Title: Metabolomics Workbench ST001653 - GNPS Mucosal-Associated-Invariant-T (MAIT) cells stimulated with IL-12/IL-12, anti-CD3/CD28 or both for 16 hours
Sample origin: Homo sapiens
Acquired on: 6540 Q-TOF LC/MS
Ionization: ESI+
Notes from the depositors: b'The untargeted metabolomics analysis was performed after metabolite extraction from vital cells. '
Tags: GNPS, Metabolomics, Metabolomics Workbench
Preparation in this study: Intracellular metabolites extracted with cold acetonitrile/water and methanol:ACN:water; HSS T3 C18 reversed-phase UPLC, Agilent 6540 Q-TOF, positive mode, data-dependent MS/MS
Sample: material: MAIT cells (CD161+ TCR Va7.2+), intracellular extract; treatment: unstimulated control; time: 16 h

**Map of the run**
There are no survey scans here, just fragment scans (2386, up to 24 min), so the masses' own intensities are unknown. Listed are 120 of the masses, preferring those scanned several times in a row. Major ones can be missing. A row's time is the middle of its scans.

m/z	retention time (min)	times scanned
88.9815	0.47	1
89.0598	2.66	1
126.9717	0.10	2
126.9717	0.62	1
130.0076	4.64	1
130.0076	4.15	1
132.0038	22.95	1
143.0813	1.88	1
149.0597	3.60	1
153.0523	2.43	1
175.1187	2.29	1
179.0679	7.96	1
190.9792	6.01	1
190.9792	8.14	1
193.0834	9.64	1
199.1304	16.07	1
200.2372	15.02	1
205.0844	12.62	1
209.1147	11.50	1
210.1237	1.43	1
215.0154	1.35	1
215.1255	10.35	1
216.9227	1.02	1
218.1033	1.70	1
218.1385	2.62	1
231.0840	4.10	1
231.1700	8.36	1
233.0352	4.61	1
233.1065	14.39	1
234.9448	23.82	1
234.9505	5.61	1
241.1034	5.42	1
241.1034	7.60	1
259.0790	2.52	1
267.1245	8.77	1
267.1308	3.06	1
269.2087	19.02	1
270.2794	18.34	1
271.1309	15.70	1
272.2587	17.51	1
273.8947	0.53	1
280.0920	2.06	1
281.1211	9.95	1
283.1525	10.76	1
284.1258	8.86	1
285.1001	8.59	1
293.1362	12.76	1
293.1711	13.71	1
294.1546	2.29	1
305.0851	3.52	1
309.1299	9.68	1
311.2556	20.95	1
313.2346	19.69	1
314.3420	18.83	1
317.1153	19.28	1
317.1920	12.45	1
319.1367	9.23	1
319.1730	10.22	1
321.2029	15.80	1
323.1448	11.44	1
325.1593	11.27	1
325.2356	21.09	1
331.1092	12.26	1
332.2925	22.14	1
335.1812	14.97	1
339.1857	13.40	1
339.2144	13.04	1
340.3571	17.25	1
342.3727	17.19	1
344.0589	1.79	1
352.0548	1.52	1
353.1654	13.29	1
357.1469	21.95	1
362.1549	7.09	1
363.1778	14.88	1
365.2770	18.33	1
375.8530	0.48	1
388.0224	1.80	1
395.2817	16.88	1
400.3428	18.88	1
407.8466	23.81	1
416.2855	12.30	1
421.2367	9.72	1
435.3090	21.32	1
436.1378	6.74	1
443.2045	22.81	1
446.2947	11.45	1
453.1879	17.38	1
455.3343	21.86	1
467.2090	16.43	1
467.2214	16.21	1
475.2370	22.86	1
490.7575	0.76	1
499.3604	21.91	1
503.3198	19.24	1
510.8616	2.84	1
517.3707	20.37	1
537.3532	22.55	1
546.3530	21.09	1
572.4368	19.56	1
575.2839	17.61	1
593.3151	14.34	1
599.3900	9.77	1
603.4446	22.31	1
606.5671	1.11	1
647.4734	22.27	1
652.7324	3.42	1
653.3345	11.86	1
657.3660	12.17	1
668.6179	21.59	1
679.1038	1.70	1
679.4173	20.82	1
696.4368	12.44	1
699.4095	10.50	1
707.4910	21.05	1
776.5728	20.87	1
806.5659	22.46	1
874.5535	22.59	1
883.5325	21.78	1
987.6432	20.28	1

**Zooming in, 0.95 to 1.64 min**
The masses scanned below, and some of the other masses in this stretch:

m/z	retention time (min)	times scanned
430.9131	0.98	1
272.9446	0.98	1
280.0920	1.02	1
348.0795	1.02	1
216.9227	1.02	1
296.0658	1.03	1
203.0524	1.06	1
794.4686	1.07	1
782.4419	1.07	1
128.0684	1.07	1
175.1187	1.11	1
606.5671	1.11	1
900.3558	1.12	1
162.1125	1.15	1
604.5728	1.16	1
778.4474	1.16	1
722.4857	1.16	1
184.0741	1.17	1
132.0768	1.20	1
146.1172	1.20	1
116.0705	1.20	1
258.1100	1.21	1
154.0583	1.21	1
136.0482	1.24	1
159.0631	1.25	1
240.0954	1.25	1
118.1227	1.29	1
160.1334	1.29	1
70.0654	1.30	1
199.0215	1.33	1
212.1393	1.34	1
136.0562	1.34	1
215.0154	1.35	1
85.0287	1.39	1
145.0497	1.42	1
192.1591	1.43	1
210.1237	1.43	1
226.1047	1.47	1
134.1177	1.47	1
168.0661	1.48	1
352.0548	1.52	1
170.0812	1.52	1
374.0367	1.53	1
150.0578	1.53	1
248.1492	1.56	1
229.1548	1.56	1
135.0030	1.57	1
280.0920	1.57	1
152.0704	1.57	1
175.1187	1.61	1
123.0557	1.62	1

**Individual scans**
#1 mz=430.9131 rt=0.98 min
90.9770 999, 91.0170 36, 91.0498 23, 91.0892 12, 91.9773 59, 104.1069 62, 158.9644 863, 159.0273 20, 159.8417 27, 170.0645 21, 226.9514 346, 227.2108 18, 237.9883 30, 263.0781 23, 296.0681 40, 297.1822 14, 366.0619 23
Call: Reads as salt cluster ion. Estimated probability 0.84.

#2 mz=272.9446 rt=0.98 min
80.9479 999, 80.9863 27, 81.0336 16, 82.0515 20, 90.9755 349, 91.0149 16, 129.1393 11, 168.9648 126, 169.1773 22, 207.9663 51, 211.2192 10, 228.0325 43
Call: Reads as inorganic or metal-containing ion. Estimated probability 0.80.

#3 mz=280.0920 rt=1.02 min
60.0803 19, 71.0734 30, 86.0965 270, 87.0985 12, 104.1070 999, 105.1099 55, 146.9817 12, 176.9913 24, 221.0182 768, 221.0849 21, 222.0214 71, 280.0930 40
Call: Glycero-3-phosphocholine, C8H20NO6P, [M+Na]+, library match (level 2). SMILES C[N+](C)(C)CCOP(=O)([O-])OCC(O)CO.
Annotated peaks:
  60.0803 C3H10N+ protonated trimethylamine
  86.0965 C5H12N+
  104.1070 C5H14NO+ choline
  146.9817 C2H5NaO4P+
  176.9913 C3H7NaO5P+
  221.0182 C5H11NaO6P+ (*CCOP(=O)([O-])OCC(O)CO)
  280.0930 C8H20NNaO6P+ precursor

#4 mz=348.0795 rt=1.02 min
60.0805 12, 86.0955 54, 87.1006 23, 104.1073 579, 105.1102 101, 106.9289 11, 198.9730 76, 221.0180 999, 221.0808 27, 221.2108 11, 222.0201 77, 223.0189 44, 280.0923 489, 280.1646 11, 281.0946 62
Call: Low-mass fragments fit 104.1073 C5H14NO+, 86.0955 C5H12N+. Commonly read as 104.1073 (choline), though other structures fit. Formula candidates: C13H15N3NaO7+, score 0.14. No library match.

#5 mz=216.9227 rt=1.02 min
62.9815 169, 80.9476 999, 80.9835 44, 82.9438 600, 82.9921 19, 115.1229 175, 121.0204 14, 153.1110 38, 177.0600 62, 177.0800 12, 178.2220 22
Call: Reads as inorganic or metal-containing ion. Estimated probability 0.65.

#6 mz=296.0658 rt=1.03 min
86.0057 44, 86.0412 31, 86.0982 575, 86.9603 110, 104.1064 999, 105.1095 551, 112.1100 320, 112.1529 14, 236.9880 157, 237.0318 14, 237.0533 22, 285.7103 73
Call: Comes out with scan 3, and the two masses fit one molecule, C8H20NO6P, as [M+Na]+ there and [M+K]+ here. So this ion is probably C8H20KNO6P+.

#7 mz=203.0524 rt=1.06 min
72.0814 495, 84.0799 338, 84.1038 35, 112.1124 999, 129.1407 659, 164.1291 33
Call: No confident formula. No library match.

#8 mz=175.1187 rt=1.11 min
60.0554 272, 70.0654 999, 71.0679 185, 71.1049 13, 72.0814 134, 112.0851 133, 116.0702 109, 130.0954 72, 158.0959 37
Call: [M+H]+ of Arginine (C6H14N4O2); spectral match. N=C(N)NCCCC(N)C(=O)O No standard was run, so an isomer is possible.
Annotated peaks:
  70.0654 C4H8N+
  72.0814 C4H10N+
  116.0702 C5H10NO2+ (*CCCC(N)C(=O)O)

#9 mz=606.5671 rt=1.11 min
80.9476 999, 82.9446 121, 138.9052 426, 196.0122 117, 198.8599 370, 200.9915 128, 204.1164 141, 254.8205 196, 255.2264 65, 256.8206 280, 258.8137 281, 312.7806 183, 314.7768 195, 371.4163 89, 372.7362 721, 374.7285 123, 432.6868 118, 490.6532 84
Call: Reads as inorganic or metal-containing ion. Estimated probability 0.80.

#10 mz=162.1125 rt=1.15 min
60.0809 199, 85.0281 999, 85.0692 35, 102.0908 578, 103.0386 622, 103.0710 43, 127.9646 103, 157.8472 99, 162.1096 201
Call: Ion formula C7H16NO3+; adduct and structure open. Estimated probability 1.00.
Annotated peaks:
  60.0809 C3H10N+
  85.0281 C4H5O2+
  102.0908 C5H12NO+ (loss of C2H4O2)
  103.0386 C4H7O3+ (loss of C3H9N)

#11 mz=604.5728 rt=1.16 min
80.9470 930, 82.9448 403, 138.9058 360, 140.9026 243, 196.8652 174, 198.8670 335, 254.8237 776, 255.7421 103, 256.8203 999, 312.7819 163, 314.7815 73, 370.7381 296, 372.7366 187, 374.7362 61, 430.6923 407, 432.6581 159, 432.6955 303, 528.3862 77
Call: Reads as inorganic or metal-containing ion. Estimated probability 0.80.

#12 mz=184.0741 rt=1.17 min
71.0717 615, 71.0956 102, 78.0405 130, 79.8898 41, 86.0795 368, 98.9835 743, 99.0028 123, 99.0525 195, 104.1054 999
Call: Tentative composition C5H15NO4P+. This scan alone may not settle the call. Much of the strong signal is not assigned to this ion.

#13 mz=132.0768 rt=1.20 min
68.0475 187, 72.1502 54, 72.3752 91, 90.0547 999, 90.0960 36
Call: Likely formula C4H9N3O2 ([M+H]+, ion C4H10N3O2+). Estimated probability 0.97. Likely class: Carboxylic acids and derivatives.
Annotated peaks:
  90.0547 C3H8NO2+ (loss of CH2N2)
Chance of each structure for C4H9N3O2 [M+H]+:
  Creatine, CN(CC(=O)O)C(=N)N (0.50)
  2-carbamimidamidopropanoic acid, CC(NC(=N)N)C(=O)O (0.09)
  none of these (0.41)

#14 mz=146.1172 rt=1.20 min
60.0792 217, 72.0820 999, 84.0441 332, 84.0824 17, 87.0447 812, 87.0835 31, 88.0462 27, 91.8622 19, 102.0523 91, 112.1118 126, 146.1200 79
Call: Ion formula C7H16NO2+; adduct and structure open. This scan alone may not settle the call.

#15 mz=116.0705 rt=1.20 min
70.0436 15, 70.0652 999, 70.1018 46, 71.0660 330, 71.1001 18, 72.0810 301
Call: Tentatively Proline, O=C(O)C1CCCN1 (C5H9NO2, [M+H]+). Estimated probability 0.65. Likely class: Carboxylic acids and derivatives.
Annotated peaks:
  70.0652 C4H8N+ (loss of CH2O2)
  72.0810 C4H10N+ (loss of CO2)
Chance of each structure for C5H9NO2 [M+H]+:
  Proline, O=C(O)C1CCCN1 (0.65)
  2-imino-3-methylbutanoic acid, CC(C)C(=N)C(=O)O (0.04)
  2-(prop-1-enylamino)acetic acid, CC=CNCC(=O)O (0.03)
  none of these (0.28)

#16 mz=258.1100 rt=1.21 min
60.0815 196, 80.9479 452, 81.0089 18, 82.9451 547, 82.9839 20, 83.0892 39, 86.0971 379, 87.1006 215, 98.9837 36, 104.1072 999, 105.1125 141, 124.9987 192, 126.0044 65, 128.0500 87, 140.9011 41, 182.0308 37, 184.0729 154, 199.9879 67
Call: Ion formula C8H21NO6P+; adduct and structure open. Estimated probability 1.00.
Annotated peaks:
  60.0815 C3H10N+
  86.0971 C5H12N+
  104.1072 C5H14NO+
  184.0729 C5H15NO4P+ (loss of C3H6O2)

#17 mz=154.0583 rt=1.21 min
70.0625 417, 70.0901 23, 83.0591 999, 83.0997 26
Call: Elutes with scan 13, and the two masses fit one molecule, C4H9N3O2, as [M+H]+ there and [M+Na]+ here. The ion is then C4H9N3NaO2+.

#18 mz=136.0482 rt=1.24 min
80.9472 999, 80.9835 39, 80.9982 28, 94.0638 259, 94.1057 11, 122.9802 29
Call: Tentative composition C4H7N3NaO+. Another ion of the same compound would help confirm this. Much of the strong signal is not assigned to this ion.

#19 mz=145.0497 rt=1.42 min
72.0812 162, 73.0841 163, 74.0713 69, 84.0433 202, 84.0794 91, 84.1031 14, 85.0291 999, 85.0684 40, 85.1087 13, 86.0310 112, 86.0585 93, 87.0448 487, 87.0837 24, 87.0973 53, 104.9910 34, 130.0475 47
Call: Ion formula C6H9O4+; adduct and structure open. Estimated probability 0.96.
Annotated peaks:
  85.0291 C4H5O2+ (loss of C2H4O2)
  87.0448 C4H7O2+ (loss of C2H2O2)

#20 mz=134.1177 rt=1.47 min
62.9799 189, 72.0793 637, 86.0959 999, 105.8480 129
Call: Likely formula C6H15NO2 ([M+H]+, ion C6H16NO2+). Estimated probability 0.92.
Annotated peaks:
  86.0959 C5H12N+ (loss of CH4O2)
Chance of each structure for C6H15NO2 [M+H]+:
  1-[hydroxymethyl(propyl)amino]ethanol, CCCN(CO)C(C)O (0.17)
  none of these (0.83)

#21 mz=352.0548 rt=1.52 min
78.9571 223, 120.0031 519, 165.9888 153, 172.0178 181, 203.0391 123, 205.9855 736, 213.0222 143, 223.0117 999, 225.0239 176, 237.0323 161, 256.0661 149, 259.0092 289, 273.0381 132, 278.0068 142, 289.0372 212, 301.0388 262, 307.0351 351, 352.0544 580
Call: Level 4: C15H12F2N3O3S+.
Annotated peaks:
  165.9888 C3H2F2N3OS+
  205.9855 C7H4F2O3S+•
  223.0117 C7H7F2NO3S+•
  237.0323 C10H9N2O3S+
  259.0092 C13H6FNO2S+•
  278.0068 C13H6F2NO2S+ (loss of C2H6N2O)
  307.0351 C14H9F2N2O2S+ (loss of CH3NO)
  352.0544 C15H12F2N3O3S+ precursor

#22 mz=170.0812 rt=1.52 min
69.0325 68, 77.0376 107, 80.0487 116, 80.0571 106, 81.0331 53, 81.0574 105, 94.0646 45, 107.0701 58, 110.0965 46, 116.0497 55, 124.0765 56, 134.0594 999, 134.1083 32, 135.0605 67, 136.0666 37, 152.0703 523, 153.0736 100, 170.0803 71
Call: Likely formula C8H11NO3 ([M+H]+, ion C8H12NO3+). Estimated probability 0.96.
Annotated peaks:
  69.0325 C4H5O+
  77.0376 C6H5+ (loss of C2H7NO3)
  80.0487 C5H6N+ (loss of C3H6O3)
  81.0331 C5H5O+ (loss of C3H7NO2)
  94.0646 C6H8N+ (loss of C2H4O3)
  116.0497 C8H6N+ (loss of 3 H2O)
  124.0765 C7H10NO+ (loss of CH2O2)
  134.0594 C8H8NO+ (loss of 2 H2O)
  152.0703 C8H10NO2+ (loss of H2O)
  170.0803 C8H12NO3+ precursor
Chance of each structure for C8H11NO3 [M+H]+:
  pyridoxine, Cc1ncc(CO)c(CO)c1O (0.48)
  5,6-bis(hydroxymethyl)-2-methylpyridin-3-ol, Cc1nc(CO)c(CO)cc1O (0.08)
  2,5-bis(hydroxymethyl)-4-methylpyridin-3-ol, Cc1c(CO)cnc(CO)c1O (0.04)
  3,5-bis(hydroxymethyl)-6-methyl-1H-pyridin-2-one, Cc1[nH]c(=O)c(CO)cc1CO (0.04)
  [4,5-bis(hydroxymethyl)-3-pyridinyl]methanol, OCc1cncc(CO)c1CO (0.04)
  none of these (0.32)

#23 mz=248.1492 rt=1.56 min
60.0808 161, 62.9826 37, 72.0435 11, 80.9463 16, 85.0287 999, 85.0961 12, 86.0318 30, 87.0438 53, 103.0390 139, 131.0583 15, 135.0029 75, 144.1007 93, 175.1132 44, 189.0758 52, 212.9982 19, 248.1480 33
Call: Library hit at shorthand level: CAR 4:0;O | C11H21NO5 | [M+H]+. Only the carbons, unsaturation and extra oxygens of the chain are known.
Annotated peaks:
  60.0808 C3H10N+
  85.0287 C4H5O2+
  103.0390 C4H7O3+
  189.0758 C8H13O5+ (loss of C3H9N)
  248.1480 C11H22NO5+ precursor

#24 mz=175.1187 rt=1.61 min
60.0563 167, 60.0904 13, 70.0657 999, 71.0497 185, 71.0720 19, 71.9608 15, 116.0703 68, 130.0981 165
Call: Putatively Arginine (C6H14N4O2, [M+H]+): N=C(N)NCCCC(N)C(=O)O.
Annotated peaks:
  70.0657 C4H8N+
  71.0497 C4H7O+
  116.0703 C5H10NO2+ (*CCCC(N)C(=O)O)
  130.0981 C5H12N3O+ (loss of CH3NO)

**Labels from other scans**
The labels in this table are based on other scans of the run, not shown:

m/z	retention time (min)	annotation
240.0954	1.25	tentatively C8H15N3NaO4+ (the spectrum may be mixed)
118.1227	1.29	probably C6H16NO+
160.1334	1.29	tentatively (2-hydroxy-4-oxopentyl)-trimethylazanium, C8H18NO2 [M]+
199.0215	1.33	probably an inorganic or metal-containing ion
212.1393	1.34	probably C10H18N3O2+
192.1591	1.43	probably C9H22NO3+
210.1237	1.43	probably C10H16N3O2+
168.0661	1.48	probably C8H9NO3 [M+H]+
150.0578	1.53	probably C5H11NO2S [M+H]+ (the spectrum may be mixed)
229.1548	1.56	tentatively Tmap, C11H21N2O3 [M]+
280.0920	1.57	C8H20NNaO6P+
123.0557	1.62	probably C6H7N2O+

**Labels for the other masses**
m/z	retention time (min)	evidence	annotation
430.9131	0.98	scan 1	probably a salt cluster ion
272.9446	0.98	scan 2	probably an inorganic or metal-containing ion
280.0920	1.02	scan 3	putatively Glycero-3-phosphocholine, C8H20NO6P [M+Na]+
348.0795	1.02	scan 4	unassigned
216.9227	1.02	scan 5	probably an inorganic or metal-containing ion
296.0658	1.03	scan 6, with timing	probably [M+K]+ of the molecule that gives 280.0920 (putatively Glycero-3-phosphocholine)
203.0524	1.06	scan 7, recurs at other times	unassigned (perhaps background, or a peak's tail)
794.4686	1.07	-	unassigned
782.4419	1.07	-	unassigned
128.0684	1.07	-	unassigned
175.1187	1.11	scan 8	putatively Arginine, C6H14N4O2 [M+H]+
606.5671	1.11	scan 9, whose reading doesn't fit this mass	unassigned
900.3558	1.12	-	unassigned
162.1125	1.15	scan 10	C7H16NO3+
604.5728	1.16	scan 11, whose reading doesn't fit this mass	unassigned
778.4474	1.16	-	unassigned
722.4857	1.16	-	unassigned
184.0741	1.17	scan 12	tentatively C5H15NO4P+ (the spectrum may be mixed)
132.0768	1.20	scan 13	probably C4H9N3O2 [M+H]+
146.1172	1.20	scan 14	probably C7H16NO2+
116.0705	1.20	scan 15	tentatively Proline, C5H9NO2 [M+H]+
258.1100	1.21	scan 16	C8H21NO6P+
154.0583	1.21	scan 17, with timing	probably [M+Na]+ of the molecule that gives 132.0768 (C4H9N3O2)
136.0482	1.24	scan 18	tentatively C4H7N3NaO+ (the spectrum may be mixed)
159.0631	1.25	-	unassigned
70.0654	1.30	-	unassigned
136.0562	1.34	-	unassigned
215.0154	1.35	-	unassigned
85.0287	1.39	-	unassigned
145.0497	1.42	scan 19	C6H9O4+
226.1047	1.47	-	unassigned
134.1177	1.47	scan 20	probably C6H15NO2 [M+H]+
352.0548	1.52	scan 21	C15H12F2N3O3S+
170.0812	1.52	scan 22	probably C8H11NO3 [M+H]+
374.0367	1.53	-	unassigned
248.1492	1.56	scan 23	putatively CAR 4:0;O, C11H21NO5 [M+H]+
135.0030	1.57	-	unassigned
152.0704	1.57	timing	probably [M+H-H2O]+ of the molecule that gives 170.0812 (C8H11NO3)
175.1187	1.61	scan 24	putatively Arginine, C6H14N4O2 [M+H]+

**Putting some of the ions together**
- At 1.02 min, 2 masses probably come from one molecule, putatively Glycero-3-phosphocholine (C8H20NO6P): 280.0920 [M+Na]+ and 296.0658 [M+K]+.
- At 1.20 min, 2 masses probably come from one molecule, C4H9N3O2: 132.0768 [M+H]+ and 154.0583 [M+Na]+.
- At 1.52 min, 2 masses probably come from one molecule, C8H11NO3: 170.0812 [M+H]+ and 152.0704 [M+H-H2O]+.